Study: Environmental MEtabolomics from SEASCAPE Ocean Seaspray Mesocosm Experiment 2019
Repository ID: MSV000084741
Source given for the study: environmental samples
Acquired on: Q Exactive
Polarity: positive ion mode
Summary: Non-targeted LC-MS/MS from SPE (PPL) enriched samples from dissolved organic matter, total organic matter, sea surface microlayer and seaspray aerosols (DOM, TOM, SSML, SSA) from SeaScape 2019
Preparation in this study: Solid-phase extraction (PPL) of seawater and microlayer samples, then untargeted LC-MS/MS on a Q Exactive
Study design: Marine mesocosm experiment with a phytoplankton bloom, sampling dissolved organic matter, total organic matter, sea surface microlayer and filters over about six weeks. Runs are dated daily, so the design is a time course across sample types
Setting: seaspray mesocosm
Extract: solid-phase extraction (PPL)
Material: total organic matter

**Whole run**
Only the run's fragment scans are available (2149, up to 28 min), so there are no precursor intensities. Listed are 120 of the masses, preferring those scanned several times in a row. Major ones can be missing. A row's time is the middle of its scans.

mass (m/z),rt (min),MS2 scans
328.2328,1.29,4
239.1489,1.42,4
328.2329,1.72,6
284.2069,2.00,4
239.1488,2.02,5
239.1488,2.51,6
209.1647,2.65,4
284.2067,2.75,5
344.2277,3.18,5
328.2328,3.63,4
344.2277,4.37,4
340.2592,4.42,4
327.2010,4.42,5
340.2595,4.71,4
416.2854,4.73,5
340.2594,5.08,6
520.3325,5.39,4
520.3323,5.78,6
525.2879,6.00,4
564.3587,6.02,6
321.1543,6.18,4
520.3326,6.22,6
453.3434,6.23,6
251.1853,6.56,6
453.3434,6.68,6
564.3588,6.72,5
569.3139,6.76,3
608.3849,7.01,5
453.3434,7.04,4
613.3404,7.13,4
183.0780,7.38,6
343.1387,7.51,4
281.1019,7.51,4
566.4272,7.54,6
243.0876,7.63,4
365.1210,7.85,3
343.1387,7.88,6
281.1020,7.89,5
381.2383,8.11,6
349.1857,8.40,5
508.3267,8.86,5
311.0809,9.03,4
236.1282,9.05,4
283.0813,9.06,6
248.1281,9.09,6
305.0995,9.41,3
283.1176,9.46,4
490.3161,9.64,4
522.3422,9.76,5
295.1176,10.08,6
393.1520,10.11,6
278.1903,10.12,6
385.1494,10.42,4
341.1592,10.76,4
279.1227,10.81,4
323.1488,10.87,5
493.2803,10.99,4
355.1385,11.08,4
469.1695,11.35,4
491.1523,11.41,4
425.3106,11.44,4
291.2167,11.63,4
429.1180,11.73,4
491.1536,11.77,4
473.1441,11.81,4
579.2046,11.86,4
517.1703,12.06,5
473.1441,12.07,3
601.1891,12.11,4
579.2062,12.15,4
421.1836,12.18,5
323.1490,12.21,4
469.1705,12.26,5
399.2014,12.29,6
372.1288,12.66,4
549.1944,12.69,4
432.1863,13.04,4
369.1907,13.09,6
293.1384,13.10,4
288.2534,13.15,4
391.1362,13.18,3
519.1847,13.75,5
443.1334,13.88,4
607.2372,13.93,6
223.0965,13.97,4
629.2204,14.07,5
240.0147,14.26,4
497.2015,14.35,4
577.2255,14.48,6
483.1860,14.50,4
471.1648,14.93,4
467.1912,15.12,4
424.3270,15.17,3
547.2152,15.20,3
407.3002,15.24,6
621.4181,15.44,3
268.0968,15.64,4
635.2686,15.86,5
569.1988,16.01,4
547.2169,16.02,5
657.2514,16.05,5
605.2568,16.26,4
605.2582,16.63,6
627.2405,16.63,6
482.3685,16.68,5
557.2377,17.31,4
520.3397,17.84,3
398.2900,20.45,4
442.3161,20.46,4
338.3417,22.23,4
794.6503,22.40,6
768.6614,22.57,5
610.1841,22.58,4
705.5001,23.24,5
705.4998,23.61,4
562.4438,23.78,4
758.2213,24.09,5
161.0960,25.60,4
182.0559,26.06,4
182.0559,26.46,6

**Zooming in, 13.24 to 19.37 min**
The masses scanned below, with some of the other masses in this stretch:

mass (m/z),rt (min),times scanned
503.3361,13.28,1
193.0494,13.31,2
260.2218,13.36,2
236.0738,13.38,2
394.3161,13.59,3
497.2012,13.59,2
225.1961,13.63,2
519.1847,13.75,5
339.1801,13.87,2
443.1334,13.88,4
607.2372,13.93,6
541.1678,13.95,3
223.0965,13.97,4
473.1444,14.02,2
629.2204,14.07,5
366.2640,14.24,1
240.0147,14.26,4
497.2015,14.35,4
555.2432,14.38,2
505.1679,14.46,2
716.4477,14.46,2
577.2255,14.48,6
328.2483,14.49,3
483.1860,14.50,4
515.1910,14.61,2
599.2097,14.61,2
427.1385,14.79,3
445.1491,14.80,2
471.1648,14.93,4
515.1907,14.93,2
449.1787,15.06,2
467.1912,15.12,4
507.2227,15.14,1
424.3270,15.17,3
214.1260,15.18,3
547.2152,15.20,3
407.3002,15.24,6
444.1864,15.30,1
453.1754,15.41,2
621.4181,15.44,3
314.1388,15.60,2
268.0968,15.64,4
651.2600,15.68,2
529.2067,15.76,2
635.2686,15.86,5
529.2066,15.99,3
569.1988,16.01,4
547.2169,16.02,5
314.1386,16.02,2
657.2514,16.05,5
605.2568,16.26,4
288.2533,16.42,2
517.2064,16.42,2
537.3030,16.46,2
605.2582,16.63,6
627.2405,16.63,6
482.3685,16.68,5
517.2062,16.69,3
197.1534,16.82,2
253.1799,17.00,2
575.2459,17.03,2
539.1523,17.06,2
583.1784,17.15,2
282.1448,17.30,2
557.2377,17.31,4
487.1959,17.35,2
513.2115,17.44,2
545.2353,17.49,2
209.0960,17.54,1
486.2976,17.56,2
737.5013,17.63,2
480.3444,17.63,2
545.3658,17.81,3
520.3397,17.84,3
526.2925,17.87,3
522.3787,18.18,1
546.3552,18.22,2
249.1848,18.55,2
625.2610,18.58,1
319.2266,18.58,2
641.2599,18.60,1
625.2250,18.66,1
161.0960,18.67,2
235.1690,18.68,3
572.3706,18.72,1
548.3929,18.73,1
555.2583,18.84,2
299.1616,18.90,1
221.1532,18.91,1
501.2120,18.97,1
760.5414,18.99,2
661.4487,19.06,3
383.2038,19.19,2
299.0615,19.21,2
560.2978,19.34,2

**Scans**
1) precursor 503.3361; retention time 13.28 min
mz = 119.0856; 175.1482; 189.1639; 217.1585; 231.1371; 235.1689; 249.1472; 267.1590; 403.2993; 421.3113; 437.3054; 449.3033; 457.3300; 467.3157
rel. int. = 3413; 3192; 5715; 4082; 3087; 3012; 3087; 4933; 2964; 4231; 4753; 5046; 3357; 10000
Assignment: Ion formula C30H47O6+; adduct and structure open.
Peak formulas, by exact mass: 119.0856 C9H11+; 175.1482 C13H19+; 189.1639 C14H21+; 217.1585 C15H21O+; 231.1371 C15H19O2+; 235.1689 C15H23O2+; 267.1590 C15H23O4+; 403.2993 C29H39O+; 437.3054 C29H41O3+; 449.3033 C30H41O3+ loss of 3 H2O; 457.3300 C29H45O4+ loss of CH2O2; 467.3157 C30H43O4+ loss of 2 H2O

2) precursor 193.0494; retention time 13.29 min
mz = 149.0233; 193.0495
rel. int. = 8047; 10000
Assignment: Ion formula C10H9O4+; adduct and structure open.
Peak formulas, by exact mass: 149.0233 C8H5O3+ loss of C2H4O; 193.0495 C10H9O4+ precursor

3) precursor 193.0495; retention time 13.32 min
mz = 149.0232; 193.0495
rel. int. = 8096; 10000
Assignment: Ion formula C10H9O4+; adduct and structure open.
Peak formulas, by exact mass: 149.0232 C8H5O3+ loss of C2H4O; 193.0495 C10H9O4+ precursor
Chance of each structure: 4-[(2-hydroxyethoxy)carbonyl]benzoic acid, O=C(O)c1ccc(C(=O)OCCO)cc1 as [M+H-H2O]+, p=0.14; 3,4-dihydro-2,5-benzodioxocine-1,6-dione, O=C1OCCOC(=O)c2ccccc21 as [M+H]+, p=0.09; 3,6-dioxabicyclo[6.3.1]dodeca-1(12),8,10-triene-2,7-dione, O=C1OCCOC(=O)c2cccc1c2 as [M+H]+, p=0.07; 3,6-dioxabicyclo[6.2.2]dodeca-1(10),8,11-triene-2,7-dione, O=C1OCCOC(=O)c2ccc1cc2 as [M+H]+, p=0.05; not listed, p=0.65

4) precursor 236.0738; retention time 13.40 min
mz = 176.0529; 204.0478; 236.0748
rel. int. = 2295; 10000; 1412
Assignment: Ion C12H14NO2S+, likely [M+H]+ of C12H13NO2S; structure open.
Peak formulas, by exact mass: 176.0529 C10H10NS+ loss of C2H4O2; 204.0478 C11H10NOS+ loss of CH4O; 236.0748 C12H14NO2S+ precursor

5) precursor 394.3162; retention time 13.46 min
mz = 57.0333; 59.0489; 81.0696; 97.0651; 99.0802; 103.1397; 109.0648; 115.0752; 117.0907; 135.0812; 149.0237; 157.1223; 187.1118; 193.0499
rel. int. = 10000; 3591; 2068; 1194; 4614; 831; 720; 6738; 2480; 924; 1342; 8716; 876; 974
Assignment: Ion C20H44NO6+, likely [M+NH4]+ of C20H40O6; structure open. Likely class: Organooxygen compounds.
Peak formulas, by exact mass: 57.0333 C3H5O+; 59.0489 C3H7O+; 81.0696 C6H9+; 97.0651 C6H9O+; 99.0802 C6H11O+; 109.0648 C7H9O+; 115.0752 C6H11O2+; 117.0907 C6H13O2+; 135.0812 C9H11O+; 157.1223 C9H17O2+; 187.1118 C13H15O+
Chance of each structure for C20H40O6 [M+NH4]+: C=CCOCC(C)OCC(C)OCC(C)OCC(C)OCC(C)OCC (in silico), p=0.08; C=CCOC(C)COC(C)COC(C)COC(C)COC(C)COCC (in silico), p=0.04; not listed, p=0.88

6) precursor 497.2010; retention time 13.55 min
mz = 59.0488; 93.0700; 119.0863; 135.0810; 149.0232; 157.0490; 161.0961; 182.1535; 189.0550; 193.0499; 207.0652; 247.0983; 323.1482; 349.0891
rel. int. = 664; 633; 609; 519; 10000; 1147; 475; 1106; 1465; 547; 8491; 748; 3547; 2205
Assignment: Ion formula C24H33O11+; adduct and structure open.
Peak formulas, by exact mass: 59.0488 C3H7O+; 93.0700 C7H9+; 119.0863 C9H11+; 135.0810 C9H11O+; 149.0232 C8H5O3+; 157.0490 C7H9O4+; 161.0961 C11H13O+; 189.0550 C11H9O3+; 193.0499 C10H9O4+; 207.0652 C11H11O4+; 323.1482 C17H23O6+

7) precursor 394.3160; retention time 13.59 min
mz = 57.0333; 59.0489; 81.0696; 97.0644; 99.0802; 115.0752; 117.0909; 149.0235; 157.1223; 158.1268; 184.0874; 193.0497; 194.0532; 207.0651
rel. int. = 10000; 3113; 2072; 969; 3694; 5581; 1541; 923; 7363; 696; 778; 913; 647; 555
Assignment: Ion C20H44NO6+, likely [M+NH4]+ of C20H40O6; structure open. Likely class: Organooxygen compounds.
Peak formulas, by exact mass: 57.0333 C3H5O+; 59.0489 C3H7O+; 81.0696 C6H9+; 97.0644 C6H9O+; 99.0802 C6H11O+; 115.0752 C6H11O2+; 117.0909 C6H13O2+; 157.1223 C9H17O2+
Chance of each structure for C20H40O6 [M+NH4]+: C=CCOCC(C)OCC(C)OCC(C)OCC(C)OCC(C)OCC (in silico), p=0.08; C=CCOC(C)COC(C)COC(C)COC(C)COC(C)COCC (in silico), p=0.04; not listed, p=0.88

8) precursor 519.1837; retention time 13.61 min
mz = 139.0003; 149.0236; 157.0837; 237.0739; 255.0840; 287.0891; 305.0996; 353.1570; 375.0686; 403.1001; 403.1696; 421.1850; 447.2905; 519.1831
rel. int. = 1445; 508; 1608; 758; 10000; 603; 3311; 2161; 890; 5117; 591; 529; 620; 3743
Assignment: Ion C24H32NaO11+, likely [M+Na]+ of C24H32O11; structure open. Likely class: Carboxylic acids and derivatives.
Peak formulas, by exact mass: 139.0003 C4H4NaO4+; 149.0236 C8H5O3+; 157.0837 C6H14NaO3+; 237.0739 C10H14NaO5+; 255.0840 C10H16NaO6+; 287.0891 C14H16NaO5+; 305.0996 C14H18NaO6+; 353.1570 C16H26NaO7+; 375.0686 C16H16NaO9+; 403.1001 C18H20NaO9+; 421.1850 C22H29O8+ loss of C2H3NaO3; 519.1831 C24H32NaO11+ precursor

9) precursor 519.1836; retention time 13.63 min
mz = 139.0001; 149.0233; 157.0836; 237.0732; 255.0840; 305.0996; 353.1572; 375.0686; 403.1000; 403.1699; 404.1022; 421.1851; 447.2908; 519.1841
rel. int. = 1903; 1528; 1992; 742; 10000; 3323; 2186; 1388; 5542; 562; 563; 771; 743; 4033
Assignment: Ion C24H32NaO11+, likely [M+Na]+ of C24H32O11; structure open. Likely class: Carboxylic acids and derivatives.
Peak formulas, by exact mass: 139.0001 C4H4NaO4+; 149.0233 C8H5O3+; 157.0836 C6H14NaO3+; 237.0732 C10H14NaO5+; 255.0840 C10H16NaO6+; 305.0996 C14H18NaO6+; 353.1572 C16H26NaO7+; 375.0686 C16H16NaO9+; 403.1000 C18H20NaO9+; 421.1851 C22H29O8+ loss of C2H3NaO3; 519.1841 C24H32NaO11+ precursor

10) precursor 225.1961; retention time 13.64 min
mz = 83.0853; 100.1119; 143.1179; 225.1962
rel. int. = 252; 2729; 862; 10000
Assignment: C13H24N2O, seen as [M+H]+; assigned to Dicyclohexylurea, O=C(NC1CCCCC1)NC1CCCCC1. Likely class: Organic carbonic acids and derivatives.
Peak formulas, by exact mass: 83.0853 C6H11+; 100.1119 C6H14N+; 143.1179 C7H15N2O+ loss of C6H10; 225.1962 C13H25N2O+ precursor
Chance of each structure for C13H24N2O [M+H]+: Dicyclohexylurea, O=C(NC1CCCCC1)NC1CCCCC1, p=0.98; not listed, p=0.02

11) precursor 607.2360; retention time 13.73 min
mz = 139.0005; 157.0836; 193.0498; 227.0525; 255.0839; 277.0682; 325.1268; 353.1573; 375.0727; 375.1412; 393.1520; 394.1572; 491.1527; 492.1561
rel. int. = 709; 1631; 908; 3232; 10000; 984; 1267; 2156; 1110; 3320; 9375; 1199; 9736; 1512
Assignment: Ion C28H40NaO13+, likely [M+Na]+ of C28H40O13; structure open.
Peak formulas, by exact mass: 139.0005 C4H4NaO4+; 157.0836 C6H14NaO3+; 193.0498 C10H9O4+; 227.0525 C8H12NaO6+; 255.0839 C10H16NaO6+; 277.0682 C12H14NaO6+; 353.1573 C16H26NaO7+; 375.1412 C18H24NaO7+; 393.1520 C18H26NaO8+; 491.1527 C22H28NaO11+

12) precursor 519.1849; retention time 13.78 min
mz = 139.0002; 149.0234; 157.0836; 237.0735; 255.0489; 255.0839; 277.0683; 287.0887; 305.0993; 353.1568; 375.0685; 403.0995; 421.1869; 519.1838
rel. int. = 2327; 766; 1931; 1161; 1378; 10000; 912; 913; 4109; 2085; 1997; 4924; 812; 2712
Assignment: Ion C24H32NaO11+, likely [M+Na]+ of C24H32O11; structure open. Likely class: Carboxylic acids and derivatives.
Peak formulas, by exact mass: 139.0002 C4H4NaO4+; 149.0234 C8H5O3+; 157.0836 C6H14NaO3+; 237.0735 C10H14NaO5+; 255.0489 C11H11O7+; 255.0839 C10H16NaO6+; 277.0683 C12H14NaO6+; 287.0887 C14H16NaO5+; 305.0993 C14H18NaO6+; 353.1568 C16H26NaO7+; 375.0685 C16H16NaO9+; 403.0995 C18H20NaO9+; 519.1838 C24H32NaO11+ precursor

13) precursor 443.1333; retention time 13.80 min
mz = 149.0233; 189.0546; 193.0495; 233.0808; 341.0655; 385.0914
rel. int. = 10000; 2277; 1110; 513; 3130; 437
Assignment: Best ion formula, uncertain: C23H23O9+.
Peak formulas, by exact mass: 149.0233 C8H5O3+; 189.0546 C11H9O3+; 193.0495 C10H9O4+; 233.0808 C13H13O4+; 341.0655 C18H13O7+; 385.0914 C20H17O8+ loss of C3H6O

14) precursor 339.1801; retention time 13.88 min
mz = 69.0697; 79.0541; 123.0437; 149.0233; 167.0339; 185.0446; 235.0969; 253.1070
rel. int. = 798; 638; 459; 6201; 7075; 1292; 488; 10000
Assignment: Ion C18H27O6+, likely [M+H]+ of C18H26O6; structure open. Likely class: Benzene and substituted derivatives.
Peak formulas, by exact mass: 69.0697 C5H9+; 79.0541 C6H7+; 123.0437 C7H7O2+; 149.0233 C8H5O3+; 167.0339 C8H7O4+; 185.0446 C8H9O5+; 235.0969 C13H15O4+; 253.1070 C13H17O5+ loss of C5H10O
Chance of each structure for C18H26O6 [M+H]+: bis(3-hydroxy-2,2-dimethylpropyl) benzene-1,4-dicarboxylate, CC(C)(CO)COC(=O)c1ccc(C(=O)OCC(C)(C)CO)cc1, p=0.29; bis(5-hydroxypentyl) benzene-1,4-dicarboxylate, O=C(OCCCCCO)c1ccc(C(=O)OCCCCCO)cc1, p=0.19; not listed, p=0.52

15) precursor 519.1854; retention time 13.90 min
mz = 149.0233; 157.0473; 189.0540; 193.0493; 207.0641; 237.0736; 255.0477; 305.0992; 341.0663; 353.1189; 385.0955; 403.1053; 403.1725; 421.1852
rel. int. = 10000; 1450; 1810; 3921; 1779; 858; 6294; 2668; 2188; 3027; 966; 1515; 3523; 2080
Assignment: Ion C26H31O11+, likely [M+H]+ of C26H30O11; structure open. Likely class: Carboxylic acids and derivatives. This ion alone may not settle the call.
Peak formulas, by exact mass: 149.0233 C8H5O3+; 189.0540 C11H9O3+; 193.0493 C10H9O4+; 207.0641 C11H11O4+; 341.0663 C18H13O7+; 421.1852 C22H29O8+ loss of C4H2O3

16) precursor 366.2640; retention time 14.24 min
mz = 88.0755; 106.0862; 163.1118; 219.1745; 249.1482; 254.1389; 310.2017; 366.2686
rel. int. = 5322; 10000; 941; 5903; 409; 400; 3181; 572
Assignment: Ion formula C21H36NO4+; adduct and structure open. Likely class: Benzene and substituted derivatives.
Peak formulas, by exact mass: 88.0755 C4H10NO+; 106.0862 C4H12NO2+; 163.1118 C11H15O+; 219.1745 C15H23O+; 249.1482 C15H21O3+; 254.1389 C13H20NO4+; 310.2017 C17H28NO4+ loss of C4H8

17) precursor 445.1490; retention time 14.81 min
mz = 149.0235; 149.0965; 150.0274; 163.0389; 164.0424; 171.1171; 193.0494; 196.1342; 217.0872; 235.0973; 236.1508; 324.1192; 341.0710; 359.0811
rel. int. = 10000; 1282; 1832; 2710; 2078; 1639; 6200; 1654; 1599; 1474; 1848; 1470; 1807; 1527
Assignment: Ion C23H25O9+, likely [M+H]+ of C23H24O9; structure open.
Peak formulas, by exact mass: 149.0235 C8H5O3+; 149.0965 C10H13O+; 163.0389 C9H7O3+; 171.1171 C13H15+; 193.0494 C10H9O4+; 235.0973 C13H15O4+; 324.1192 C16H20O7+•

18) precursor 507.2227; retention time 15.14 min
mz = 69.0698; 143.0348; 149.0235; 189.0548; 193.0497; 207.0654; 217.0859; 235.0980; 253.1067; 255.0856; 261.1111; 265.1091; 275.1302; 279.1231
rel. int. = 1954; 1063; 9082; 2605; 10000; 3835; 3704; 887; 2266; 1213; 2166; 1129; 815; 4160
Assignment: Best ion formula, uncertain: C26H35O10+.
Peak formulas, by exact mass: 69.0698 C5H9+; 143.0348 C6H7O4+; 149.0235 C8H5O3+; 189.0548 C11H9O3+; 193.0497 C10H9O4+; 207.0654 C11H11O4+; 217.0859 C13H13O3+; 253.1067 C13H17O5+; 255.0856 C12H15O6+; 261.1111 C15H17O4+; 279.1231 C15H19O5+

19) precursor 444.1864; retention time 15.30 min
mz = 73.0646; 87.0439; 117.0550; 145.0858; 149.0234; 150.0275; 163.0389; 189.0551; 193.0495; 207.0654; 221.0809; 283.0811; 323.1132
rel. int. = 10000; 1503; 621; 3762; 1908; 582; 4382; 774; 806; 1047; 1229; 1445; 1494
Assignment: Ion C20H30NO10+, likely [M+NH4]+ of C20H26O10; structure open.
Peak formulas, by exact mass: 73.0646 C4H9O+; 87.0439 C4H7O2+; 117.0550 C5H9O3+; 145.0858 C7H13O3+; 149.0234 C8H5O3+; 163.0389 C9H7O3+; 189.0551 C11H9O3+; 193.0495 C10H9O4+; 207.0654 C11H11O4+; 221.0809 C12H13O4+; 283.0811 C13H15O7+; 323.1132 C16H19O7+

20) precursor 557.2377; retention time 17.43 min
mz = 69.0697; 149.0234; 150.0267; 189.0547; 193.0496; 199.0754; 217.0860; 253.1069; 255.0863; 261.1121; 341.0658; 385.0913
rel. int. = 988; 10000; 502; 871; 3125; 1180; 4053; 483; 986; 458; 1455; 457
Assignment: Best ion formula, uncertain: C30H37O10+.
Peak formulas, by exact mass: 69.0697 C5H9+; 149.0234 C8H5O3+; 189.0547 C11H9O3+; 193.0496 C10H9O4+; 199.0754 C13H11O2+; 217.0860 C13H13O3+; 253.1069 C13H17O5+; 255.0863 C12H15O6+; 261.1121 C15H17O4+; 341.0658 C18H13O7+; 385.0913 C20H17O8+

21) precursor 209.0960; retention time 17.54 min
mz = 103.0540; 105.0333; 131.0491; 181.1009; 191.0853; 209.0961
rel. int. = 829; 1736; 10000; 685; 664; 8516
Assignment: C15H12O, seen as [M+H]+. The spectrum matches Chalcone, O=C(C=Cc1ccccc1)c1ccccc1 (MSI level 2). Compound class: Phenylpropanoids and polyketides / Linear 1,3-diarylpropanoids.
Peak formulas, by exact mass: 103.0540 C8H7+; 105.0333 C7H5O+ benzoyl; 131.0491 C9H7O+ loss of C6H6; 181.1009 C14H13+ loss of CO; 191.0853 C15H11+ loss of H2O; 209.0961 C15H13O+ precursor

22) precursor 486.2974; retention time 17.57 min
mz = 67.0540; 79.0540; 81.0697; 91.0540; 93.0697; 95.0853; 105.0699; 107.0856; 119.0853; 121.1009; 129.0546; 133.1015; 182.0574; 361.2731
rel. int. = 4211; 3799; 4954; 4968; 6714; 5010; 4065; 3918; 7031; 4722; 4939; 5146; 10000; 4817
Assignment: Ion C25H45NO6P+, likely [M+H]+ of C25H44NO6P; structure open.
Peak formulas, by exact mass: 67.0540 C5H7+; 79.0540 C6H7+; 81.0697 C6H9+; 91.0540 C7H7+; 93.0697 C7H9+; 95.0853 C7H11+; 105.0699 C8H9+; 107.0856 C8H11+; 119.0853 C9H11+; 121.1009 C9H13+; 129.0546 C6H9O3+; 133.1015 C10H13+; 182.0574 C5H13NO4P+; 361.2731 C23H37O3+

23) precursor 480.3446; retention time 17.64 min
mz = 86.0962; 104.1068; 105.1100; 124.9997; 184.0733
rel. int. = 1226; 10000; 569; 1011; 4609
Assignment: Ion formula C24H51NO6P+; adduct and structure open. Likely class: Glycerophospholipids.
Peak formulas, by exact mass: 86.0962 C5H12N+; 104.1068 C5H14NO+; 124.9997 C2H6O4P+; 184.0733 C5H15NO4P+

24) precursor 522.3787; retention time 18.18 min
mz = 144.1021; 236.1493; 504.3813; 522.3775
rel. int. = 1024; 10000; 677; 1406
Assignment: Fragments are those of a lyso-DGTS or lyso-DGTA betaine lipid. Mass fits LDGTS 20:4, C30H51NO6, as [M+H]+.
Peak formulas, by exact mass: 144.1021 C7H14NO2+; 236.1493 C10H22NO5+; 522.3775 C30H52NO6+ precursor

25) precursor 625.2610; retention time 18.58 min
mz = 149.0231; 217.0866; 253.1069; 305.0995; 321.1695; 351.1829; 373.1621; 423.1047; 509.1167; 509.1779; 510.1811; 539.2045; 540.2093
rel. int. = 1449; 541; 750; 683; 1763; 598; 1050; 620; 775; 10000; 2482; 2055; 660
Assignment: Ion C32H42NaO11+, likely [M+Na]+ of C32H42O11; structure open.
Peak formulas, by exact mass: 149.0231 C8H5O3+; 217.0866 C13H13O3+; 253.1069 C13H17O5+; 305.0995 C14H18NaO6+; 321.1695 C18H25O5+; 373.1621 C19H26NaO6+; 423.1047 C21H20NaO8+; 509.1779 C26H30NaO9+

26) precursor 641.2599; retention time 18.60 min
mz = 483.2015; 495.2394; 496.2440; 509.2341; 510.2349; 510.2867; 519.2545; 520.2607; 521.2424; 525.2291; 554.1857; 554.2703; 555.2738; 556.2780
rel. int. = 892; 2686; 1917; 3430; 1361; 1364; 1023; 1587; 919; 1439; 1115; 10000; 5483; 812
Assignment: Best ion formula, uncertain: C35H37N4O8+. A better scan would help confirm this.

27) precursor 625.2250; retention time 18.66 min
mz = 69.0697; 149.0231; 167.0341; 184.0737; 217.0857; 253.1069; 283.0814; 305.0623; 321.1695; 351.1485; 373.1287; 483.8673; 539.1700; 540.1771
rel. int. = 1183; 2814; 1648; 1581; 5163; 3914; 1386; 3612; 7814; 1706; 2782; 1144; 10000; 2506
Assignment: Ion C31H38NaO12+, likely [M+Na]+ of C31H38O12; structure open. This ion alone may not settle the call.
Peak formulas, by exact mass: 69.0697 C5H9+; 149.0231 C8H5O3+; 167.0341 C8H7O4+; 217.0857 C13H13O3+; 253.1069 C13H17O5+; 283.0814 C13H15O7+; 305.0623 C13H14NaO7+; 321.1695 C18H25O5+; 373.1287 C20H21O7+

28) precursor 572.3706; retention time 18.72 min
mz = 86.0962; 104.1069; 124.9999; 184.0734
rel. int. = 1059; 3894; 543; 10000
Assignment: LPC 22:4, C30H54NO7P, [M+H]+; lysophosphatidylcholine by its class-specific fragments. Double-bond position and branching are not determined.
Peak formulas, by exact mass: 86.0962 C5H12N+; 104.1069 C5H14NO+; 124.9999 C2H6O4P+; 184.0734 C5H15NO4P+

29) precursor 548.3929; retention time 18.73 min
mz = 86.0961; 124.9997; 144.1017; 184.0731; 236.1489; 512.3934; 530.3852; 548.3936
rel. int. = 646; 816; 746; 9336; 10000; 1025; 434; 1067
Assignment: lyso-DGTS or lyso-DGTA betaine lipid; LDGTS 22:5; C32H53NO6; [M+H]+.
Peak formulas, by exact mass: 144.1017 C7H14NO2+; 236.1489 C10H22NO5+; 548.3936 C32H54NO6+ precursor

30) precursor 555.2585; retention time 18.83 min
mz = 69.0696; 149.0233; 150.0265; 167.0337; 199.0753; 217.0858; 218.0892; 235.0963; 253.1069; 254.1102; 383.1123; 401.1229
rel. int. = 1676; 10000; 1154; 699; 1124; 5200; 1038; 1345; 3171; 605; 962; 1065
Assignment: Best ion formula, uncertain: C31H39O9+. This ion alone may not settle the call.
Peak formulas, by exact mass: 69.0696 C5H9+; 149.0233 C8H5O3+; 167.0337 C8H7O4+; 199.0753 C13H11O2+; 217.0858 C13H13O3+; 235.0963 C13H15O4+; 253.1069 C13H17O5+; 383.1123 C21H19O7+; 401.1229 C21H21O8+

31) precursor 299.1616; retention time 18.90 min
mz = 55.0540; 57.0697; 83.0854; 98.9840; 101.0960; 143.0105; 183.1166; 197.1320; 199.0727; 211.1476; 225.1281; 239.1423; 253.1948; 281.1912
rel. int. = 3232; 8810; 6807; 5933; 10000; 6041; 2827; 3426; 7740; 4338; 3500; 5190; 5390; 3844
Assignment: [M+H]+ of C12H27O6P; best candidate, uncertain: Bis(2-butoxyethyl) hydrogen phosphate, CCCCOCCOP(=O)(O)OCCOCCCC. Likely class: Organic phosphoric acids and derivatives.
Peak formulas, by exact mass: 55.0540 C4H7+; 57.0697 C4H9+; 83.0854 C6H11+; 98.9840 H4O4P+; 101.0960 C6H13O+; 143.0105 C2H8O5P+; 199.0727 C6H16O5P+
Chance of each structure for C12H27O6P [M+H]+: Bis(2-butoxyethyl) hydrogen phosphate, CCCCOCCOP(=O)(O)OCCOCCCC, p=0.60; bis[2-(2-methylpropoxy)ethyl] hydrogen phosphate, CC(C)COCCOP(=O)(O)OCCOCC(C)C, p=0.04; not listed, p=0.36

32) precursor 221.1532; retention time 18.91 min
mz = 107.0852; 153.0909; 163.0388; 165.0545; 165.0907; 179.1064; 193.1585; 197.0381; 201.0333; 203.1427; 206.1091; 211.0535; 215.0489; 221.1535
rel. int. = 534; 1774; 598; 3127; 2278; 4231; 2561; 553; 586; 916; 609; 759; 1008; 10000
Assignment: Ion C14H21O2+, likely [M+H]+ of C14H20O2; structure open.
Peak formulas, by exact mass: 107.0852 C8H11+; 153.0909 C9H13O2+ loss of C5H8; 165.0907 C10H13O2+ loss of C4H8; 179.1064 C11H15O2+ loss of C3H6; 193.1585 C13H21O+ loss of CO; 203.1427 C14H19O+ loss of H2O; 221.1535 C14H21O2+ precursor
Chance of each structure for C14H20O2 [M+H]+: 2,6-Di-tert-butyl-1,4-benzoquinone, CC(C)(C)C1=CC(=O)C=C(C(C)(C)C)C1=O, p=0.09; 3,5-Di-tert-butyl-o-benzoquinone, CC(C)(C)C1=CC(=O)C(=O)C(C(C)(C)C)=C1, p=0.04; not listed, p=0.87

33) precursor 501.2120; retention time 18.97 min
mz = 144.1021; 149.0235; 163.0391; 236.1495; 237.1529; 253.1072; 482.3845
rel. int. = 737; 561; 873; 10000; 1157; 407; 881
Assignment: Best ion formula, uncertain: C27H33O9+. A better scan would help confirm this. Some main peaks are unassigned, so the spectrum may be mixed.

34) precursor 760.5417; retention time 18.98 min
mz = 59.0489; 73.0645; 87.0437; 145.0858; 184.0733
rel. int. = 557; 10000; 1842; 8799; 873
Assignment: Small ions: 145.0858 C7H13O3+, 87.0437 C4H7O2+, 73.0645 C4H9O+, 59.0489 C3H7O+.

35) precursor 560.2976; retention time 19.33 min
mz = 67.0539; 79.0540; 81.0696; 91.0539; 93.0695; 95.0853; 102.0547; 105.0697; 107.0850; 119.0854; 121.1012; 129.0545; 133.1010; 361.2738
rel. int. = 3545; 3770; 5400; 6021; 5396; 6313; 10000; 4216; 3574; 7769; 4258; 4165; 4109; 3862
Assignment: Ion C27H47NO9P+, likely [M+H]+ of C27H46NO9P; structure open. Likely class: Glycerophospholipids.
Peak formulas, by exact mass: 67.0539 C5H7+; 79.0540 C6H7+; 81.0696 C6H9+; 91.0539 C7H7+; 93.0695 C7H9+; 95.0853 C7H11+; 102.0547 C4H8NO2+; 105.0697 C8H9+; 107.0850 C8H11+; 119.0854 C9H11+; 121.1012 C9H13+; 129.0545 C6H9O3+; 133.1010 C10H13+; 361.2738 C23H37O3+

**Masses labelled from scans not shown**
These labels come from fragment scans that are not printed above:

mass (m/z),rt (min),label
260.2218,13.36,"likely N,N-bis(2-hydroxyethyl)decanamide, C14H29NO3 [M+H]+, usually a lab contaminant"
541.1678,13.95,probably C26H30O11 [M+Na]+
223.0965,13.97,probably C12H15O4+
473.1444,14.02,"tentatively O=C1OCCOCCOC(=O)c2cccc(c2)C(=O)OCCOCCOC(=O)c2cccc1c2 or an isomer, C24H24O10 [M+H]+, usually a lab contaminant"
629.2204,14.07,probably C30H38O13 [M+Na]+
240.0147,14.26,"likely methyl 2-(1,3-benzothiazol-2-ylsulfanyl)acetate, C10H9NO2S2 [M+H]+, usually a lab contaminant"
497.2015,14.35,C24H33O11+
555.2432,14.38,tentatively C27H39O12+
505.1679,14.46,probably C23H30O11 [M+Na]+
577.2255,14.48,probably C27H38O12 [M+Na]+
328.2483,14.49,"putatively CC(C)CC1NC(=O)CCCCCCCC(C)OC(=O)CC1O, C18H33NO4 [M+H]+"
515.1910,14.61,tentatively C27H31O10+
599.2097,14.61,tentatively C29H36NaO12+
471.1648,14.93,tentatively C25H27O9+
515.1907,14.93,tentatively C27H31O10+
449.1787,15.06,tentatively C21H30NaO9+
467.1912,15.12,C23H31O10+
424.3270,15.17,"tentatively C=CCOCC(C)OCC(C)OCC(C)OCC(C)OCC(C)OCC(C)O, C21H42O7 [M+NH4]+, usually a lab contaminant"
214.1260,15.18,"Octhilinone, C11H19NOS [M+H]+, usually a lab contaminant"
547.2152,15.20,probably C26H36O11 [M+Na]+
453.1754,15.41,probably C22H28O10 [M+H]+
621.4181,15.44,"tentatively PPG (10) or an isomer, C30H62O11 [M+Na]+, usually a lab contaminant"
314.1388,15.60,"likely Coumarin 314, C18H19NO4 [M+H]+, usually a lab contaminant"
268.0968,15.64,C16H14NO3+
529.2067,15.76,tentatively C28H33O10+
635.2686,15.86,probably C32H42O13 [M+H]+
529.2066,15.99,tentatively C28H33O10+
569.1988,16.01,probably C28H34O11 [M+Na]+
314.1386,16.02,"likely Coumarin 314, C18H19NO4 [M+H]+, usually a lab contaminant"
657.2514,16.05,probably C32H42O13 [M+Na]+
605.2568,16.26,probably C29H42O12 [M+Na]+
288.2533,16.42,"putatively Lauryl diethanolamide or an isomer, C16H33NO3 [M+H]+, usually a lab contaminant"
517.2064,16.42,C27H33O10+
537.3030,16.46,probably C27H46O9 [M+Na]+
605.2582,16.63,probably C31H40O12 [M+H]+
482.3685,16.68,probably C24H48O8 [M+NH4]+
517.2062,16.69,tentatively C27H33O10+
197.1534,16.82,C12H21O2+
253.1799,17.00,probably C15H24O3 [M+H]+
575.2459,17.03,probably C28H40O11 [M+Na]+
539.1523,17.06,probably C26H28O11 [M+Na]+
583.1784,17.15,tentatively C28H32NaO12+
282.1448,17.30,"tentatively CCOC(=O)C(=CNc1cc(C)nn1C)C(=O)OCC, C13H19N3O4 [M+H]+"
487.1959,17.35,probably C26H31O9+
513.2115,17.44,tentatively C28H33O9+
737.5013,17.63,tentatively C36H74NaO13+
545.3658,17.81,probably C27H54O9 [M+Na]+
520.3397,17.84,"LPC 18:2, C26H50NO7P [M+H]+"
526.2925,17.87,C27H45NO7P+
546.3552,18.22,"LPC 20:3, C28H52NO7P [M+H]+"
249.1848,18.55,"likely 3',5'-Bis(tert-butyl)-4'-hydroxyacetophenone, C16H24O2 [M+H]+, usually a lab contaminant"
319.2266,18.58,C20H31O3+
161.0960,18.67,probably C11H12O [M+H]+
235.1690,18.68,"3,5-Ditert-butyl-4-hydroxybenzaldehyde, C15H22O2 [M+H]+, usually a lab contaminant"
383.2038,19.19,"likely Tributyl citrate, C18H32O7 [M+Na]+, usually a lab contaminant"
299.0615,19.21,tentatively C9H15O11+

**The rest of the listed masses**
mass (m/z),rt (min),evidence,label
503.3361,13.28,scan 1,C30H47O6+
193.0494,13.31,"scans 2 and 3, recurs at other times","C10H9O4+ (perhaps background, or a peak's tail)"
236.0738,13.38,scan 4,probably C12H13NO2S [M+H]+
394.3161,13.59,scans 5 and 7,probably C20H40O6 [M+NH4]+
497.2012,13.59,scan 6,C24H33O11+
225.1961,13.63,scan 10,"Dicyclohexylurea, C13H24N2O [M+H]+, usually a lab contaminant"
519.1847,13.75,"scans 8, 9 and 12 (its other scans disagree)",probably C24H32O11 [M+Na]+
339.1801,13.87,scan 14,probably C18H26O6 [M+H]+
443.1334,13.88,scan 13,tentatively C23H23O9+
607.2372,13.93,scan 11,probably C28H40O13 [M+Na]+
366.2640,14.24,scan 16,C21H36NO4+
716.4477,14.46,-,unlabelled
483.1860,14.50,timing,probably [M+H]+ of the molecule that gives 505.1679 (C23H30O11)
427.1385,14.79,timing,probably [M+H-H2O]+ of the molecule that gives 445.1491 (C23H24O9)
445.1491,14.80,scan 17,probably C23H24O9 [M+H]+
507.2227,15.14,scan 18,tentatively C26H35O10+
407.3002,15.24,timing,"probably [M+H]+ of the molecule that gives 424.3270 (tentatively C=CCOCC(C)OCC(C)OCC(C)OCC(C)OCC(C)OCC(C)O), usually a lab contaminant"
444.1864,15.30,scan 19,probably C20H26O10 [M+NH4]+
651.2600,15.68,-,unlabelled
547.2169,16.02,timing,probably [M+H]+ of the molecule that gives 569.1988 (C28H34O11)
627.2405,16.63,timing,probably [M+Na]+ of the molecule that gives 605.2582 (C31H40O12)
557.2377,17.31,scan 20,tentatively C30H37O10+
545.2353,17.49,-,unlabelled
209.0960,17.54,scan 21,"putatively Chalcone, C15H12O [M+H]+"
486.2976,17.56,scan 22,probably C25H44NO6P [M+H]+
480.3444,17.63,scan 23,C24H51NO6P+
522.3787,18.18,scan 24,"LDGTS 20:4, C30H51NO6 [M+H]+"
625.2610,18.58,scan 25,probably C32H42O11 [M+Na]+
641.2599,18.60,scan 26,tentatively C35H37N4O8+
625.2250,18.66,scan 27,probably C31H38O12 [M+Na]+
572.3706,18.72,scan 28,"LPC 22:4, C30H54NO7P [M+H]+"
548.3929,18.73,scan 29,"LDGTS 22:5, C32H53NO6 [M+H]+"
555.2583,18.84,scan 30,tentatively C31H39O9+
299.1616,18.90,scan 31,"tentatively Bis(2-butoxyethyl) hydrogen phosphate, C12H27O6P [M+H]+, usually a lab contaminant"
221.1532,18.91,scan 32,probably C14H20O2 [M+H]+
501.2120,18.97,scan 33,tentatively C27H33O9+ (the spectrum may be mixed)
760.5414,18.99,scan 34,unlabelled
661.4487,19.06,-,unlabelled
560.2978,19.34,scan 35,probably C27H46NO9P [M+H]+

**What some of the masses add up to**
- At 14.46 min, 2 masses probably come from one molecule, C23H30O11: 505.1679 [M+Na]+ and 483.1860 [M+H]+.
- At 14.80 min, 2 masses probably come from one molecule, C23H24O9: 445.1491 [M+H]+ and 427.1385 [M+H-H2O]+.
- At 15.17 min, 2 masses probably come from one molecule, tentatively C=CCOCC(C)OCC(C)OCC(C)OCC(C)OCC(C)OCC(C)O (C21H42O7), usually a lab contaminant: 424.3270 [M+NH4]+ and 407.3002 [M+H]+.
- At 16.01 min, 2 masses probably come from one molecule, C28H34O11: 569.1988 [M+Na]+ and 547.2169 [M+H]+.
- At 16.63 min, 2 masses probably come from one molecule, C31H40O12: 605.2582 [M+H]+ and 627.2405 [M+Na]+.